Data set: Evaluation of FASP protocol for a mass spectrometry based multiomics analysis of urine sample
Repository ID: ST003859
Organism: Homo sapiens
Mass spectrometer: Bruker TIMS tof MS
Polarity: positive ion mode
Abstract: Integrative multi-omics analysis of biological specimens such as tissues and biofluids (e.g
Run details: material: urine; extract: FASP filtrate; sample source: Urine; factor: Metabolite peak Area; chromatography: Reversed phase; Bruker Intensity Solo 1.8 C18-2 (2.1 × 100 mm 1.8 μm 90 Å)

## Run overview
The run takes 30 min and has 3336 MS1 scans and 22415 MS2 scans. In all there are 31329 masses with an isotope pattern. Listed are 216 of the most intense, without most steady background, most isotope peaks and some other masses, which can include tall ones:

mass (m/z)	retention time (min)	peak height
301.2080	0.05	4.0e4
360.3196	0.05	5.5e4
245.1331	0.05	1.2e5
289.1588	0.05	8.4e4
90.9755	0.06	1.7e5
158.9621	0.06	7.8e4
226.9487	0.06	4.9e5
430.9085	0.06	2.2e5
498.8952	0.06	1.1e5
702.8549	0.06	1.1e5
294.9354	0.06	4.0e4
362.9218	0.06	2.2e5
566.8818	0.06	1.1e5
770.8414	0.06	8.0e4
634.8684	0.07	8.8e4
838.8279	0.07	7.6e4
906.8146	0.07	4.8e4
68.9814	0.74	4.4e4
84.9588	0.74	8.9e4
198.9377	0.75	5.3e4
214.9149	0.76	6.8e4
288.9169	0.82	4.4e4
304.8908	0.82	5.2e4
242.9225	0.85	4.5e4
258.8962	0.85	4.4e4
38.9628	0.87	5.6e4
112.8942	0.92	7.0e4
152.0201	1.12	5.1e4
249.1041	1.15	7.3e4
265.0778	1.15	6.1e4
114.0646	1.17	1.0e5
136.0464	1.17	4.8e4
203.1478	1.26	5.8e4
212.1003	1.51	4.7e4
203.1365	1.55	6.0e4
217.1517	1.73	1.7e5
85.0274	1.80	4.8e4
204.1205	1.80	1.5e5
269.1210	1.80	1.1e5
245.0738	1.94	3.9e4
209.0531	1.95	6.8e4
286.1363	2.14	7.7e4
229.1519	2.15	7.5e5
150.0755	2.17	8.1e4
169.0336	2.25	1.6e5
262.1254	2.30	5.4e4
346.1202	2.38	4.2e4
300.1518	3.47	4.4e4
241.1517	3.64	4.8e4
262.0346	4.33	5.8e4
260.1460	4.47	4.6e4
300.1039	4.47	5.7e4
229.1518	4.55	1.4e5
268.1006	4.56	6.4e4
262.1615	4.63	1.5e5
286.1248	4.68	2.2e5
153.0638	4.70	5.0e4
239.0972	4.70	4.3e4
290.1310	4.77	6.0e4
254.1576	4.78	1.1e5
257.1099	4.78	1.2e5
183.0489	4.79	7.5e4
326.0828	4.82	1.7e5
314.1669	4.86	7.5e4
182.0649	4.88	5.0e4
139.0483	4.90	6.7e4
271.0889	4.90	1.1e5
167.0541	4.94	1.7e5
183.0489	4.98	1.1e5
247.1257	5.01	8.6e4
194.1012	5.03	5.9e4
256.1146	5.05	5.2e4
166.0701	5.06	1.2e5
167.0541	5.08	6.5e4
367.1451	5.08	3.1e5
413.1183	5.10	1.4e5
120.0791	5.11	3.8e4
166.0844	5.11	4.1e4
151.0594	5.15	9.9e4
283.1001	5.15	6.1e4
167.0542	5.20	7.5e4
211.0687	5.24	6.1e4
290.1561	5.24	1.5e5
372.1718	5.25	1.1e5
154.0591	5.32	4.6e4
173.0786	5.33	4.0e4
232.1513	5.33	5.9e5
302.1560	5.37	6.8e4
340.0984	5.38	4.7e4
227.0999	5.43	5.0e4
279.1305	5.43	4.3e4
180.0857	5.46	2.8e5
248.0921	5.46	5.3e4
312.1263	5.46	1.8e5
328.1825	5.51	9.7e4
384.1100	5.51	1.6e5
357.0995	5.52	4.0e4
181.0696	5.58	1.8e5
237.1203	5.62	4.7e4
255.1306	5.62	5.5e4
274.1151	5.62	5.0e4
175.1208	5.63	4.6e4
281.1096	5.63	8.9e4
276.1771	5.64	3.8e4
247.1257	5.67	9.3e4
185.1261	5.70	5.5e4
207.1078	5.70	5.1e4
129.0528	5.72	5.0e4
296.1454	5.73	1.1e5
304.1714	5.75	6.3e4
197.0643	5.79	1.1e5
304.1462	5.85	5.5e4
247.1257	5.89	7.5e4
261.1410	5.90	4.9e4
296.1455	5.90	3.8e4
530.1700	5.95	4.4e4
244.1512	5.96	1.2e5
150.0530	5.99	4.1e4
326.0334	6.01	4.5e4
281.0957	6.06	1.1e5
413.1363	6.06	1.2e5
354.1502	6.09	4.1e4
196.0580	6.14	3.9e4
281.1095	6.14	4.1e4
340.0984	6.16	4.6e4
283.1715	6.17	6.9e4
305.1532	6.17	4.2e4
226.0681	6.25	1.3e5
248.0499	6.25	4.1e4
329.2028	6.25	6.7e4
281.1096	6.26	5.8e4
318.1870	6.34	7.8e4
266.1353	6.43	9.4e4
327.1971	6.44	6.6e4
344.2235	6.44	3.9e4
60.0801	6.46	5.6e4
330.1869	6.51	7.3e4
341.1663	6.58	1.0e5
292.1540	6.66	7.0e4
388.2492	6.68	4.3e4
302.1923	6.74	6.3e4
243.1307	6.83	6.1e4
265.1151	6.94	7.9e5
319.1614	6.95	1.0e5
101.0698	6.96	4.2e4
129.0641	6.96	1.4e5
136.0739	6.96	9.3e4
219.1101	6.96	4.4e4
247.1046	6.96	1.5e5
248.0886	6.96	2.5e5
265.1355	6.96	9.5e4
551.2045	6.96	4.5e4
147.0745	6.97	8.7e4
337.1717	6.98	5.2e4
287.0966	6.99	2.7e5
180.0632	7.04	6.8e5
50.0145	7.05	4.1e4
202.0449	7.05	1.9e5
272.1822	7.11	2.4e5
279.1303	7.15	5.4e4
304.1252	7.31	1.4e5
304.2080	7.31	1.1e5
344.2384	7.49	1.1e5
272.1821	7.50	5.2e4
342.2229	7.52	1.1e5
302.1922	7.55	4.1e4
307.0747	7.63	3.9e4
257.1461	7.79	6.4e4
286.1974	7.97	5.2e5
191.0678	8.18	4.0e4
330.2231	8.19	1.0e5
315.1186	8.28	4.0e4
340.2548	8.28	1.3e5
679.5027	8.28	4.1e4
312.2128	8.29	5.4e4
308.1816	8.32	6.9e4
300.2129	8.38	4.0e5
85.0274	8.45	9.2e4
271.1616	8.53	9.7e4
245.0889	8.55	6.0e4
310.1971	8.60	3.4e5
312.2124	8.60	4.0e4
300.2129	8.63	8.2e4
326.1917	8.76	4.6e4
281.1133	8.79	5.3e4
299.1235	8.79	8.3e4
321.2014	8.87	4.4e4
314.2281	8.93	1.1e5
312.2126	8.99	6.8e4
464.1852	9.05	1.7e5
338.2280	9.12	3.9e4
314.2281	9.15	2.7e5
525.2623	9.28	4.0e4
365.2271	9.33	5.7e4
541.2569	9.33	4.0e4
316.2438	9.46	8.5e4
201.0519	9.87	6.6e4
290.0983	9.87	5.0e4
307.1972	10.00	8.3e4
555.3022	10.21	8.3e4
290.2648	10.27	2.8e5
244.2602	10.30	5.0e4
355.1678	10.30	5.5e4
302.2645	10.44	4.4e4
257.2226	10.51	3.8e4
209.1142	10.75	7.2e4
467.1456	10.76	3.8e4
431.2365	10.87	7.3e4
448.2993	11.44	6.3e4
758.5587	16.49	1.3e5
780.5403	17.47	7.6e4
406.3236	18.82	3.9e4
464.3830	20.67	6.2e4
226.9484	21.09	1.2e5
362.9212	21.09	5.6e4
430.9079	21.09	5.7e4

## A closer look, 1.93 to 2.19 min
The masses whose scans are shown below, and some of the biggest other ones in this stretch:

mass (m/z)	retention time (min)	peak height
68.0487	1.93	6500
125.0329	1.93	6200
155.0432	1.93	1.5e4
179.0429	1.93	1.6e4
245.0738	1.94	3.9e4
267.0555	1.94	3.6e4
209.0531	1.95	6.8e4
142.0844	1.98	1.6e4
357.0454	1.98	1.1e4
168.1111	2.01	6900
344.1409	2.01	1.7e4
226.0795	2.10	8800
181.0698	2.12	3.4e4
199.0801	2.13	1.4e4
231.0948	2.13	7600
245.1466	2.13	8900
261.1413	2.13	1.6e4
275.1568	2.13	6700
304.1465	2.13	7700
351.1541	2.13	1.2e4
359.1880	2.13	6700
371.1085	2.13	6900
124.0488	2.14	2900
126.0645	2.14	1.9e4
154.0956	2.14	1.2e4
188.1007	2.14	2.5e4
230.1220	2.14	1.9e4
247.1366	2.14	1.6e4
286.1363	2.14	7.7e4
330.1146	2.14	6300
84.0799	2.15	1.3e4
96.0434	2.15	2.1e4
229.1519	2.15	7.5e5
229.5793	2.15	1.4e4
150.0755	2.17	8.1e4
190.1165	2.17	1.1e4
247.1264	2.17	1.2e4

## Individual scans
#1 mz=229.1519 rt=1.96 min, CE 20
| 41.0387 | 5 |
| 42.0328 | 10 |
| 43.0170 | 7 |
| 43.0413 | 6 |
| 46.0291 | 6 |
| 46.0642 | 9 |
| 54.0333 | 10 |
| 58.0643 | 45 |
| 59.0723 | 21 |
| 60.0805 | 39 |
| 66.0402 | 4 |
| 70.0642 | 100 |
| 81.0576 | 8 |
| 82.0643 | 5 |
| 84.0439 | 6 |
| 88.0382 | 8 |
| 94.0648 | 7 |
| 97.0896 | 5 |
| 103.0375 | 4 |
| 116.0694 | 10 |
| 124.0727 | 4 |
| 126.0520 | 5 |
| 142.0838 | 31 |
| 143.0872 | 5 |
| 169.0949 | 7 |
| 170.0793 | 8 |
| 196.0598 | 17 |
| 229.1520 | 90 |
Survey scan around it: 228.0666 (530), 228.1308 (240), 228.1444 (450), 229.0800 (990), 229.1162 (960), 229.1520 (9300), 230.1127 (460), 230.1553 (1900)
The ion is C11H21N2O3+. Confidence 0.98.
Assigned peaks:
41.0387 C3H5+
42.0328 C2H4N+
43.0170 C2H3O+
46.0291 CH4NO+
46.0642 C2H8N+
54.0333 C3H4N+
58.0643 C3H8N+
60.0805 C3H10N+
70.0642 C4H8N+
82.0643 C5H8N+
84.0439 C4H6NO+
88.0382 C3H6NO2+
94.0648 C6H8N+
103.0375 C4H7O3+
116.0694 C5H10NO2+
142.0838 C7H12NO2+ (C4H9NO lost)
169.0949 C8H13N2O2+ (C3H8O lost)
170.0793 C8H12NO3+ (C3H9N lost)
229.1520 C11H21N2O3+ precursor
Possible structures for C11H20N2O3 [M]+ (probability):
Tmap, CC(C(=O)N1CCCC1C(=O)[O-])[N+](C)(C)C (10%)
not listed (90%)

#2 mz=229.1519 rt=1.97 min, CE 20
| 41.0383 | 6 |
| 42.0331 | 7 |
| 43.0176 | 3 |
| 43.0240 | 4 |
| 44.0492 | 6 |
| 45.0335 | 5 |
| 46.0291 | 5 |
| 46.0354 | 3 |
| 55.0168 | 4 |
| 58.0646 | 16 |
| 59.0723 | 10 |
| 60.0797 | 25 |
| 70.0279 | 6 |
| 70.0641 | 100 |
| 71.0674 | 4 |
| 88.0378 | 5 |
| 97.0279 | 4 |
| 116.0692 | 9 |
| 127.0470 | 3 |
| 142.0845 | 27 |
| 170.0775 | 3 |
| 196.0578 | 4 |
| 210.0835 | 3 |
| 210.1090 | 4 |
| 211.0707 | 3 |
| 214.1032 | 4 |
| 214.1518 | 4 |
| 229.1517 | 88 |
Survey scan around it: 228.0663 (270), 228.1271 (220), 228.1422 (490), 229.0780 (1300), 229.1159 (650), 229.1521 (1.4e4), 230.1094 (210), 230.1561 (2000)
The ion is C11H21N2O3+. Confidence 0.98. Class: Carboxylic acids and derivatives.
Assigned peaks:
41.0383 C3H5+
42.0331 C2H4N+
44.0492 C2H6N+
45.0335 C2H5O+
46.0291 CH4NO+
58.0646 C3H8N+
60.0797 C3H10N+
70.0279 C3H4NO+
70.0641 C4H8N+
88.0378 C3H6NO2+
116.0692 C5H10NO2+
142.0845 C7H12NO2+ (C4H9NO lost)
229.1517 C11H21N2O3+ precursor
Possible structures for C11H20N2O3 [M]+ (probability):
Tmap, CC(C(=O)N1CCCC1C(=O)[O-])[N+](C)(C)C (10%)
not listed (90%)

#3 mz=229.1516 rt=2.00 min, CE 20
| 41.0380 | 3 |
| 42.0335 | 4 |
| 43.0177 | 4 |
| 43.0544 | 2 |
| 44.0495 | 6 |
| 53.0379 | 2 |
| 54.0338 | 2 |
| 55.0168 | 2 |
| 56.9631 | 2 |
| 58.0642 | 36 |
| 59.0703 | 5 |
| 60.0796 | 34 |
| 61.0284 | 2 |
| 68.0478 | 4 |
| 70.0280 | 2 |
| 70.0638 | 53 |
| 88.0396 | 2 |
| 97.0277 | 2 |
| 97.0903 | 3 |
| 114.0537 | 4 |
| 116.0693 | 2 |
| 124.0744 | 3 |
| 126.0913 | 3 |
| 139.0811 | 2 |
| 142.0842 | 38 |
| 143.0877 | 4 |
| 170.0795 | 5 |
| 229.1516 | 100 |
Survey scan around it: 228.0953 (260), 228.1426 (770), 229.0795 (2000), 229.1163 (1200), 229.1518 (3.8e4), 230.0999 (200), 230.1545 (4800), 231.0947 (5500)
Tentative composition C11H21N2O3+. Confidence 0.65.
Assigned peaks:
41.0380 C3H5+
42.0335 C2H4N+
43.0177 C2H3O+
43.0544 C3H7+
44.0495 C2H6N+
53.0379 C4H5+
58.0642 C3H8N+
60.0796 C3H10N+
68.0478 C4H6N+
70.0280 C3H4NO+
70.0638 C4H8N+
97.0277 C5H5O2+
114.0537 C5H8NO2+
116.0693 C5H10NO2+
124.0744 C7H10NO+
126.0913 C7H12NO+
142.0842 C7H12NO2+ (C4H9NO lost)
170.0795 C8H12NO3+ (C3H9N lost)
229.1516 C11H21N2O3+ precursor

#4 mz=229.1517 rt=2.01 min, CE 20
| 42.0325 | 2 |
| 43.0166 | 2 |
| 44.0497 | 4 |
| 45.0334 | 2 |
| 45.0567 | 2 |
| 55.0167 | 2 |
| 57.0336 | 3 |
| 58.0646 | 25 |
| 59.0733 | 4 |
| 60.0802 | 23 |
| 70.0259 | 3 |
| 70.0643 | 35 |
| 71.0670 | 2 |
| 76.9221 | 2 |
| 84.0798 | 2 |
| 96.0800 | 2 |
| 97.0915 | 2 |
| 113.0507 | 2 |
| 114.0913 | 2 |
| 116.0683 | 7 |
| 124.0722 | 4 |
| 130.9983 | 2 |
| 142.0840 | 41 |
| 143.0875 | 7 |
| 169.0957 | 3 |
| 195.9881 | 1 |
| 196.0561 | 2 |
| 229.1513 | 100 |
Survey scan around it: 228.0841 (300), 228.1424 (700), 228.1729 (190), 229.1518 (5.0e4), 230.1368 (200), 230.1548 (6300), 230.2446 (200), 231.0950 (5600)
The ion is C11H21N2O3+. Confidence 0.98.
Assigned peaks:
42.0325 C2H4N+
43.0166 C2H3O+
44.0497 C2H6N+
45.0334 C2H5O+
55.0167 C3H3O+
57.0336 C3H5O+
58.0646 C3H8N+
60.0802 C3H10N+
70.0643 C4H8N+
96.0800 C6H10N+
114.0913 C6H12NO+
116.0683 C5H10NO2+
142.0840 C7H12NO2+ (C4H9NO lost)
169.0957 C8H13N2O2+ (C3H8O lost)
229.1513 C11H21N2O3+ precursor
Possible structures for C11H20N2O3 [M]+ (probability):
Tmap, CC(C(=O)N1CCCC1C(=O)[O-])[N+](C)(C)C (10%)
not listed (90%)

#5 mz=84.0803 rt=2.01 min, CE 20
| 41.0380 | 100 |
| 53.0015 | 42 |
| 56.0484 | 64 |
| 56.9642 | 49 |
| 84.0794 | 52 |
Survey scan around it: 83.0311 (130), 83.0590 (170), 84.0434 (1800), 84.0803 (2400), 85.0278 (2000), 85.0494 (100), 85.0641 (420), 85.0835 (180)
Likely formula C5H9N ([M+H]+, ion C5H10N+). Confidence 0.76.
Assigned peaks:
41.0380 C3H5+ (C2H5N lost)
56.0484 C3H6N+ (C2H4 lost)
84.0794 C5H10N+ precursor
Possible structures for C5H9N [M+H]+ (probability):
Pentanenitrile, CCCCC#N (22%)
2-Methylbutyronitrile, CCC(C)C#N (8%)
1-methyl-1-azaspiro[2.2]pentane, CN1CC12CC2 (5%)
not listed (65%)

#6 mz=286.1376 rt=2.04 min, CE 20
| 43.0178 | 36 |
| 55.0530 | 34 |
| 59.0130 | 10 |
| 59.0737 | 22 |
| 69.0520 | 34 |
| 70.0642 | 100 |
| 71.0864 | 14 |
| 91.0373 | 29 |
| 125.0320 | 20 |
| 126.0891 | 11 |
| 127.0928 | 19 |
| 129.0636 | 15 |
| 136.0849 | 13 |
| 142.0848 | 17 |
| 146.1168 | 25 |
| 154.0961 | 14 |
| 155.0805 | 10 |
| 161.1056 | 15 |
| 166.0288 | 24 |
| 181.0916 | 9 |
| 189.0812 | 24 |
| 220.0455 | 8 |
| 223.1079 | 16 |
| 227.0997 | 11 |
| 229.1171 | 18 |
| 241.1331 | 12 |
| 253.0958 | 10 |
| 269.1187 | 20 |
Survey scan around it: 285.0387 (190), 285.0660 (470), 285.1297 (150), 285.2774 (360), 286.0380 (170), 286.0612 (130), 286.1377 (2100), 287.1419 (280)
Likely formula C12H19N3O5 ([M+H]+, ion C12H20N3O5+). This scan alone may not settle the call. Confidence 0.74.
Assigned peaks:
43.0178 C2H3O+
55.0530 C4H7+
59.0130 C2H3O2+
70.0642 C4H8N+
71.0864 C5H11+
126.0891 C7H12NO+
129.0636 C5H9N2O2+
136.0849 C7H10N3+
142.0848 C7H12NO2+
146.1168 C7H16NO2+
154.0961 C7H12N3O+
155.0805 C7H11N2O2+
161.1056 C10H13N2+
223.1079 C11H15N2O3+ (CH5NO2 lost)
227.0997 C10H15N2O4+ (C2H5NO lost)
229.1171 C10H17N2O4+ (C2H3NO lost)
Possible structures for C12H19N3O5 [M+H]+ (probability):
CC(=O)NCCc1cn(C2OC(CO)C(O)C2O)cn1 (in silico) (12%)
not listed (88%)

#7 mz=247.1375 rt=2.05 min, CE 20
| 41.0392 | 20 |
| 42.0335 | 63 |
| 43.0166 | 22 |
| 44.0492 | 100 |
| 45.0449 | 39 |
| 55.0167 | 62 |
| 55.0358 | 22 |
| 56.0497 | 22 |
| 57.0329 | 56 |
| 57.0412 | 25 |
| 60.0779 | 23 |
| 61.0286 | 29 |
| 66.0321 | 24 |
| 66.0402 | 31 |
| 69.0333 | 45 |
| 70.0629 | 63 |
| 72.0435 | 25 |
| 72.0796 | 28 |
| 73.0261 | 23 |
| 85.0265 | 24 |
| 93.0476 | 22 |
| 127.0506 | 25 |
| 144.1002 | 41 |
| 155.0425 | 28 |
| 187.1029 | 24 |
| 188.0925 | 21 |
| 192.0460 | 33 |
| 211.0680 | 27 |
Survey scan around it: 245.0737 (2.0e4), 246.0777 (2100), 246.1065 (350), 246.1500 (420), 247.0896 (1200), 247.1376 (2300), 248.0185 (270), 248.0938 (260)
By mass alone: 73.0261 C3H5O2+, 72.0796 C4H10N+, 72.0435 C3H6NO+, 70.0629 C4H8N+, 61.0286 C2H5O2+, 57.0329 C3H5O+, 56.0497 C3H6N+, 55.0167 C3H3O+, 44.0492 C2H6N+, 43.0166 C2H3O+, 42.0335 C2H4N+, 41.0392 C3H5+. Often a marker: 70.0629 (proline immonium); isomers are possible. Tentative formulas, best first: C9H19N4O4+ 0.18. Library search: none. The spectrum may be mixed.

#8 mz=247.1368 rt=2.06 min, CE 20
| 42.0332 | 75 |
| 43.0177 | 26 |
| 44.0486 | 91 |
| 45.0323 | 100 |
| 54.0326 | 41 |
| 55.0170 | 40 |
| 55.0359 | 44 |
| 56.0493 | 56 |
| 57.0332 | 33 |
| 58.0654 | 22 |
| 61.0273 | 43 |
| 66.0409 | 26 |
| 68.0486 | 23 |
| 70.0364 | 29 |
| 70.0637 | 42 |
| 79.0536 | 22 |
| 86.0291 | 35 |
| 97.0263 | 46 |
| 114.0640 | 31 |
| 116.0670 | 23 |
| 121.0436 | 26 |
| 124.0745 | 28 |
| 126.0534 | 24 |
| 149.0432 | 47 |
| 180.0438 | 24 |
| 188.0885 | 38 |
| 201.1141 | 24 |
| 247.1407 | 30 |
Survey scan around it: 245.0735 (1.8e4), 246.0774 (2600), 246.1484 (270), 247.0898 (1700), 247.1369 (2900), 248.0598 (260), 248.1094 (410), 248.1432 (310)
By mass alone: 114.0640 C4H8N3O+, 70.0637 C4H8N+, 61.0273 C2H5O2+, 58.0654 C3H8N+, 57.0332 C3H5O+, 55.0170 C3H3O+, 54.0326 C3H4N+, 45.0323 C2H5O+, 44.0486 C2H6N+, 43.0177 C2H3O+, 42.0332 C2H4N+. Often a marker: 70.0637 (proline immonium); isomers are possible. Formula: undetermined. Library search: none.

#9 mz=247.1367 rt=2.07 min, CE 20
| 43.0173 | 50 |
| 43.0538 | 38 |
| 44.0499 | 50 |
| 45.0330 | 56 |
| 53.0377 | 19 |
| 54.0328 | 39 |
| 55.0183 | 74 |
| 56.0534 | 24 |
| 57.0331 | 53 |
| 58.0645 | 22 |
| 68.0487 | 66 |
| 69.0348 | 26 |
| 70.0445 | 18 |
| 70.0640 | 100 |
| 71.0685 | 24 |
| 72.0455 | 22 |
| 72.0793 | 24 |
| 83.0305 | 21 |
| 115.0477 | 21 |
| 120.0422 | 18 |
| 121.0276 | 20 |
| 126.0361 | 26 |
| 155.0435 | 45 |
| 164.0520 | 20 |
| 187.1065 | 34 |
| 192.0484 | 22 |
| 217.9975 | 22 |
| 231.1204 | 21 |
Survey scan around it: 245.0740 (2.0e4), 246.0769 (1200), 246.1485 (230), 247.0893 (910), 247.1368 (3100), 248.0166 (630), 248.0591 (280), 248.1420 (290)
By mass alone: 115.0477 C4H7N2O2+, 72.0793 C4H10N+, 70.0640 C4H8N+, 69.0348 C4H5O+, 58.0645 C3H8N+, 57.0331 C3H5O+, 55.0183 C3H3O+, 54.0328 C3H4N+, 45.0330 C2H5O+, 44.0499 C2H6N+, 43.0538 C3H7+, 43.0173 C2H3O+. Often a marker: 70.0640 (proline immonium); isomers are possible. Tentative formulas, best first: C9H19N4O4+ 0.11. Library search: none.

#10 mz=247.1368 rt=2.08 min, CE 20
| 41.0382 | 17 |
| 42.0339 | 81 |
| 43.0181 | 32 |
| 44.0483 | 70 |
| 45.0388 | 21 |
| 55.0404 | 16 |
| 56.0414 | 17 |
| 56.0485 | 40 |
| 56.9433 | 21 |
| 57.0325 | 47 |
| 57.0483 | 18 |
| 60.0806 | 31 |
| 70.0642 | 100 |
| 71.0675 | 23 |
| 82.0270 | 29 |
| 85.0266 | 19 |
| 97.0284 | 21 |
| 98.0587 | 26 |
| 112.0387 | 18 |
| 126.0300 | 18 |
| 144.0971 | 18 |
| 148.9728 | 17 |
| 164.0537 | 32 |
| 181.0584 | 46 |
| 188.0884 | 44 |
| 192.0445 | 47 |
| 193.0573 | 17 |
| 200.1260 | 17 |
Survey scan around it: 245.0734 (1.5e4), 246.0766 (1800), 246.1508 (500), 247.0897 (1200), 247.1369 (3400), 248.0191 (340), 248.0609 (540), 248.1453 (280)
By mass alone: 70.0642 C4H8N+, 60.0806 C3H10N+, 57.0325 C3H5O+, 56.0485 C3H6N+, 44.0483 C2H6N+, 43.0181 C2H3O+, 42.0339 C2H4N+, 41.0382 C3H5+. Often a marker: 70.0642 (proline immonium); isomers are possible. Formula: undetermined. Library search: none.

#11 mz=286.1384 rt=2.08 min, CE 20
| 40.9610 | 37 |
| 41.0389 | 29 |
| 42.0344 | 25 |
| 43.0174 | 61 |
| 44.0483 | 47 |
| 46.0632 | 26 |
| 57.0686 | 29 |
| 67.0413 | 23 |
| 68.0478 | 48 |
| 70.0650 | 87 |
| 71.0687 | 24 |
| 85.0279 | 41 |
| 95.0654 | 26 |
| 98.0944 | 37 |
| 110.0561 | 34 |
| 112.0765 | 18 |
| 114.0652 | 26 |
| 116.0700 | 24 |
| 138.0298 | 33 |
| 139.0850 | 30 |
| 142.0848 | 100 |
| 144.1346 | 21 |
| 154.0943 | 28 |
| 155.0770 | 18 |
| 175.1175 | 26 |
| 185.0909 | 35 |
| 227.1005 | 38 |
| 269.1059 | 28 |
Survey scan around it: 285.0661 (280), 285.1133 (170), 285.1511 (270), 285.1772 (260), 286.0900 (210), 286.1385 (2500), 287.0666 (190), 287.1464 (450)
Likely formula C12H19N3O5 ([M+H]+, ion C12H20N3O5+). This scan alone may not settle the call. Confidence 0.74.
Assigned peaks:
41.0389 C3H5+
42.0344 C2H4N+
43.0174 C2H3O+
44.0483 C2H6N+
46.0632 C2H8N+
57.0686 C4H9+
68.0478 C4H6N+
70.0650 C4H8N+
85.0279 C4H5O2+
98.0944 C6H12N+
112.0765 C6H10NO+
114.0652 C4H8N3O+
116.0700 C5H10NO2+
138.0298 C5H4N3O2+
139.0850 C7H11N2O+
142.0848 C7H12NO2+
185.0909 C8H13N2O3+
227.1005 C10H15N2O4+ (C2H5NO lost)
Possible structures for C12H19N3O5 [M+H]+ (probability):
CC(=O)NCCc1cn(C2OC(CO)C(O)C2O)cn1 (in silico) (12%)
not listed (88%)

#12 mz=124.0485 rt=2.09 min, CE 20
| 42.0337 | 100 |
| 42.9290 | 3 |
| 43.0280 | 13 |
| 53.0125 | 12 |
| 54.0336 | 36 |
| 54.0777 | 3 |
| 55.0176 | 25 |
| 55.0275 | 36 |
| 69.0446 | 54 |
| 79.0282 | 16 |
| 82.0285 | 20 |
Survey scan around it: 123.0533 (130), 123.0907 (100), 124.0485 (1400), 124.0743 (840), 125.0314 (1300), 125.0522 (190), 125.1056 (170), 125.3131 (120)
Tentative composition C5H6N3O+. Confidence 0.66.
Assigned peaks:
42.0337 C2H4N+ (C3H2N2O lost)
53.0125 C2HN2+ (C3H5NO lost)
54.0336 C3H4N+ (C2H2N2O lost)
55.0176 C3H3O+ (C2H3N3 lost)
55.0275 C2H3N2+ (C3H3NO lost)
69.0446 C3H5N2+ (C2HNO lost)
79.0282 C4H3N2+ (CH3NO lost)
82.0285 C4H4NO+ (CH2N2 lost)
Possible structures for C5H5N3O [M+H]+ (probability):
Pyrazinamide, NC(=O)c1cnccn1 (18%)
not listed (82%)

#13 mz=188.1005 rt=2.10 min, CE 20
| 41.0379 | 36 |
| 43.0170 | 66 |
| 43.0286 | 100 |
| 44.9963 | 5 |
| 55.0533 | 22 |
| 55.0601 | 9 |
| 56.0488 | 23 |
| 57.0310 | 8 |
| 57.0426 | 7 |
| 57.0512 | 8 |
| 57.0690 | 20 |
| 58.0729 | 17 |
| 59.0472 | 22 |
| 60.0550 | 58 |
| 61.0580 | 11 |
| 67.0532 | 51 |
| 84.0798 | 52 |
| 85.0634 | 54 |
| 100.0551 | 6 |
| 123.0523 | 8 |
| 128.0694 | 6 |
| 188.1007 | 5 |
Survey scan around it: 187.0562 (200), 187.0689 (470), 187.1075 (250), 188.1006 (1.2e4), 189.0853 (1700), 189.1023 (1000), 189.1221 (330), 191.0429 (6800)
Likely formula C7H13N3O3 ([M+H]+, ion C7H14N3O3+). Confidence 0.92.
Assigned peaks:
41.0379 C3H5+
43.0170 C2H3O+
44.9963 CHO2+
55.0533 C4H7+
56.0488 C3H6N+
57.0426 C2H5N2+
57.0690 C4H9+
67.0532 C5H7+
84.0798 C5H10N+
85.0634 C5H9O+
128.0694 C6H10NO2+ (CH4N2O lost)
188.1007 C7H14N3O3+ precursor
Possible structures for C7H13N3O3 [M+H]+ (probability):
6-(diaminomethylideneamino)-2-oxohexanoic acid, NC(N)=NCCCCC(=O)C(=O)O (22%)
5-guanidino-3-methyl-2-oxopentanoic acid, CC(CCNC(=N)N)C(=O)C(=O)O (14%)
not listed (64%)

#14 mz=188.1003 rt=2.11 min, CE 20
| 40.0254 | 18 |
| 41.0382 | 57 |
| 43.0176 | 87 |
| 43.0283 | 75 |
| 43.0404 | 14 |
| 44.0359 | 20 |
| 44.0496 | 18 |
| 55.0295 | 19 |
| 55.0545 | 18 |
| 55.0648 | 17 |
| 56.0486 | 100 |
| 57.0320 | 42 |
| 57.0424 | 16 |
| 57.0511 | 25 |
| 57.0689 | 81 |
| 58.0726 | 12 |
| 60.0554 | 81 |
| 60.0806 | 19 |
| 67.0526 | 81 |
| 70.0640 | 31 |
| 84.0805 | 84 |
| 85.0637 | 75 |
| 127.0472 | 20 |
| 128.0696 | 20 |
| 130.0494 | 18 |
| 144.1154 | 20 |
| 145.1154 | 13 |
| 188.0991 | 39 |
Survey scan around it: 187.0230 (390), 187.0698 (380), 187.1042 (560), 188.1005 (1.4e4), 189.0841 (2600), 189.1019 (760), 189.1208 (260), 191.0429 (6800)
Likely formula C7H13N3O3 ([M+H]+, ion C7H14N3O3+). Confidence 0.92.
Assigned peaks:
41.0382 C3H5+
43.0176 C2H3O+
44.0496 C2H6N+
55.0295 C2H3N2+
55.0545 C4H7+
56.0486 C3H6N+
57.0689 C4H9+
60.0806 C3H10N+
67.0526 C5H7+
70.0640 C4H8N+
84.0805 C5H10N+
85.0637 C5H9O+
128.0696 C6H10NO2+ (CH4N2O lost)
130.0494 C5H8NO3+ (C2H6N2 lost)
Possible structures for C7H13N3O3 [M+H]+ (probability):
6-(diaminomethylideneamino)-2-oxohexanoic acid, NC(N)=NCCCCC(=O)C(=O)O (22%)
5-guanidino-3-methyl-2-oxopentanoic acid, CC(CCNC(=N)N)C(=O)C(=O)O (14%)
not listed (64%)

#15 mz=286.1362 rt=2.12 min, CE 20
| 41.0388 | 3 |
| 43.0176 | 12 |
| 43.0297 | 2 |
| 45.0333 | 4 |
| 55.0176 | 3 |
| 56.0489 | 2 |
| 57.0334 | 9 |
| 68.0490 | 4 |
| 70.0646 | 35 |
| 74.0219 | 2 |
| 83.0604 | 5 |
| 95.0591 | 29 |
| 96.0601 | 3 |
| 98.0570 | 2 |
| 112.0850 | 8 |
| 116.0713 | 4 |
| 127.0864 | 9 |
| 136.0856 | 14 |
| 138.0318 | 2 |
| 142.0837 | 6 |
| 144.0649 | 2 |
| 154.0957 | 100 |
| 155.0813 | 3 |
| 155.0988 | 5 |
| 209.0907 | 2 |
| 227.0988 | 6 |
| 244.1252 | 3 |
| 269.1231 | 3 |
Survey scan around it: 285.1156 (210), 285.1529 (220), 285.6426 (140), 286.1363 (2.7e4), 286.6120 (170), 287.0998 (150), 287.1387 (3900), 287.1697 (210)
Likely formula C12H19N3O5 ([M+H]+, ion C12H20N3O5+). Confidence 0.78.
Assigned peaks:
43.0176 C2H3O+
45.0333 C2H5O+
57.0334 C3H5O+
68.0490 C4H6N+
70.0646 C4H8N+
83.0604 C4H7N2+
95.0591 C5H7N2+
112.0850 C5H10N3+
116.0713 C5H10NO2+
127.0864 C6H11N2O+
136.0856 C7H10N3+
142.0837 C7H12NO2+
154.0957 C7H12N3O+
227.0988 C10H15N2O4+ (C2H5NO lost)
Possible structures for C12H19N3O5 [M+H]+ (probability):
CC(=O)NCCc1cn(C2OC(CO)C(O)C2O)cn1 (in silico) (17%)
not listed (83%)

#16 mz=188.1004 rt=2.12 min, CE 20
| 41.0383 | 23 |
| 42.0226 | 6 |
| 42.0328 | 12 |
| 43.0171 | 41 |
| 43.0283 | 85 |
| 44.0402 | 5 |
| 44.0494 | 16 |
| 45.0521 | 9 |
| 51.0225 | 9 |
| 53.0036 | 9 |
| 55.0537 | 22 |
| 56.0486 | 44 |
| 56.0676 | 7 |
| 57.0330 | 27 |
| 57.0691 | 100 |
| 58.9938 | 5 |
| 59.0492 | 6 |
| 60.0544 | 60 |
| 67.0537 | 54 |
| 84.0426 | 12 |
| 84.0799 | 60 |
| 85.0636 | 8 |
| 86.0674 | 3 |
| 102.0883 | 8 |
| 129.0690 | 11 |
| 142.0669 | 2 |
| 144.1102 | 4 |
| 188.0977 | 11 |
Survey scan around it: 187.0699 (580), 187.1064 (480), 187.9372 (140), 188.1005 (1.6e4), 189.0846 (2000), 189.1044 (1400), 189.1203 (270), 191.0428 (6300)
Likely formula C7H13N3O3 ([M+H]+, ion C7H14N3O3+). Confidence 0.94.
Assigned peaks:
41.0383 C3H5+
42.0328 C2H4N+
43.0171 C2H3O+
44.0494 C2H6N+
51.0225 C4H3+
53.0036 C3HO+
55.0537 C4H7+
56.0486 C3H6N+
57.0330 C3H5O+
57.0691 C4H9+
59.0492 C3H7O+
67.0537 C5H7+
84.0426 C4H6NO+
84.0799 C5H10N+
85.0636 C5H9O+
Possible structures for C7H13N3O3 [M+H]+ (probability):
6-(diaminomethylideneamino)-2-oxohexanoic acid, NC(N)=NCCCCC(=O)C(=O)O (22%)
5-guanidino-3-methyl-2-oxopentanoic acid, CC(CCNC(=N)N)C(=O)C(=O)O (14%)
not listed (64%)

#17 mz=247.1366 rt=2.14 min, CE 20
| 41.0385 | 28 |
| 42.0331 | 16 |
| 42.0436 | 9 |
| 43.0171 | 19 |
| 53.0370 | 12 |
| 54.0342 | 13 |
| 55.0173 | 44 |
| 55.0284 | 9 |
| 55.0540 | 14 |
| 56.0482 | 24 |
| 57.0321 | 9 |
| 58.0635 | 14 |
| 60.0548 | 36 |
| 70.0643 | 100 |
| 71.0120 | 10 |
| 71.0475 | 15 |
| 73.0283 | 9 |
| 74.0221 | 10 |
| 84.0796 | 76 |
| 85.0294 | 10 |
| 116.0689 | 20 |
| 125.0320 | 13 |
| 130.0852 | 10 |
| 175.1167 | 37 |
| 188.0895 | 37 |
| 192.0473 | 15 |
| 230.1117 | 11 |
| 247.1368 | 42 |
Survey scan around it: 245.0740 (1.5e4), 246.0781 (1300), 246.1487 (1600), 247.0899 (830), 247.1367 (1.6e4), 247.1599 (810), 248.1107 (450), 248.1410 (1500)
Precursor loses NH3 to 230.1117. Tentative formulas, best first: C9H19N4O4+ 0.52. The first would be C9H18N4O4 as [M+H]+. If C9H19N4O4+: assigned ions: 230.1117 C9H16N3O4+, 175.1167 C6H15N4O2+, 130.0852 C6H12NO2+, 125.0320 C5H5N2O2+, 116.0689 C5H10NO2+, 85.0294 C4H5O2+, 84.0796 C5H10N+, 74.0221 C2H4NO2+, 73.0283 C3H5O2+, 71.0120 C3H3O2+, 70.0643 C4H8N+, 58.0635 C3H8N+, 57.0321 C3H5O+, 56.0482 C3H6N+, 55.0540 C4H7+, 55.0284 C2H3N2+, 55.0173 C3H3O+, 54.0342 C3H4N+, 53.0370 C4H5+, 43.0171 C2H3O+, 42.0331 C2H4N+, 41.0385 C3H5+. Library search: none.

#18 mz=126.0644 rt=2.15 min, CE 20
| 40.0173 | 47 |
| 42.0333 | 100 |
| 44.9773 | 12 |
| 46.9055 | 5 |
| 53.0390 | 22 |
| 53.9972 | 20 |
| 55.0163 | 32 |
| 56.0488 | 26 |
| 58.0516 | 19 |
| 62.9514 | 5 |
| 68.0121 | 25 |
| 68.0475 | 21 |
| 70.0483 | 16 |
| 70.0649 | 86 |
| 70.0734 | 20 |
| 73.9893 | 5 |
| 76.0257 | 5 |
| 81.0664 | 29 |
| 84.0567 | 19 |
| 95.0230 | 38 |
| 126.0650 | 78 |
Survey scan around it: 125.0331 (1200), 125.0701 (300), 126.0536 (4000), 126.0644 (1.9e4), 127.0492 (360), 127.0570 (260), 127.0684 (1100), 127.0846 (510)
Likely formula C5H7N3O ([M+H]+, ion C5H8N3O+). This scan alone may not settle the call. Confidence 0.75.
Assigned peaks:
40.0173 C2H2N+ (C3H6N2O lost)
42.0333 C2H4N+ (C3H4N2O lost)
53.0390 C4H5+ (CH3N3O lost)
53.9972 C2NO+ (C3H8N2 lost)
56.0488 C3H6N+ (C2H2N2O lost)
68.0121 C3H2NO+ (C2H6N2 lost)
68.0475 C4H6N+ (CH2N2O lost)
70.0649 C4H8N+ (CN2O lost)
95.0230 C4H3N2O+ (CH5N lost)
126.0650 C5H8N3O+ precursor
Possible structures for C5H7N3O [M+H]+ (probability):
5-methylcytosine, Cc1cnc(=O)[nH]c1N (10%)
3-Methyl-cytosine, CN1C(=N)C=CNC1=O (4%)
not listed (86%)

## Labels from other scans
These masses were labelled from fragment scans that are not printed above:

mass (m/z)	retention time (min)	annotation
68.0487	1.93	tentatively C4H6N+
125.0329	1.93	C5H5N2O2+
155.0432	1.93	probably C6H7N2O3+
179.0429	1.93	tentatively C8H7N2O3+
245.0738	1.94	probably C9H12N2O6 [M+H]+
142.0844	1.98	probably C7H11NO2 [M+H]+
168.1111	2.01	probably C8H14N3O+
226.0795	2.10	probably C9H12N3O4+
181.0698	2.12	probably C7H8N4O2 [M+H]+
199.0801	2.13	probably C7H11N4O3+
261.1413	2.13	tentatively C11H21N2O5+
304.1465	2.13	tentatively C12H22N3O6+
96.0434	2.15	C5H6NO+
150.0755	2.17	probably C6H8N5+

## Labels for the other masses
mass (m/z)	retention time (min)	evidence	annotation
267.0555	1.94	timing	probably [M+Na]+ of the molecule that gives 245.0738 (C9H12N2O6)
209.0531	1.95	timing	probably [M+H-2H2O]+ of the molecule that gives 245.0738 (C9H12N2O6)
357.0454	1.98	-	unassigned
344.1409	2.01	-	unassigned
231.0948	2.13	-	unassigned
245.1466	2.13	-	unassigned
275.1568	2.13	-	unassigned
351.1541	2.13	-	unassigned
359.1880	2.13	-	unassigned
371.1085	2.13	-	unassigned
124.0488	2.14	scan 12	tentatively C5H6N3O+
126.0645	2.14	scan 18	probably C5H7N3O [M+H]+
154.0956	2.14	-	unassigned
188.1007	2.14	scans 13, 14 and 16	probably C7H13N3O3 [M+H]+
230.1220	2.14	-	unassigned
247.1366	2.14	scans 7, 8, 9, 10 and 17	unassigned
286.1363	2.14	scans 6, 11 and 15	probably C12H19N3O5 [M+H]+
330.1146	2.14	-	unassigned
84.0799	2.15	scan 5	probably C5H9N [M+H]+
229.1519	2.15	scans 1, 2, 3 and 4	C11H21N2O3+
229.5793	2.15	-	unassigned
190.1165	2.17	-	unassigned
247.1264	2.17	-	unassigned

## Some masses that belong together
- At 1.94 min, 3 masses probably come from one molecule, C9H12N2O6: 245.0738 [M+H]+, 267.0555 [M+Na]+ and 209.0531 [M+H-2H2O]+.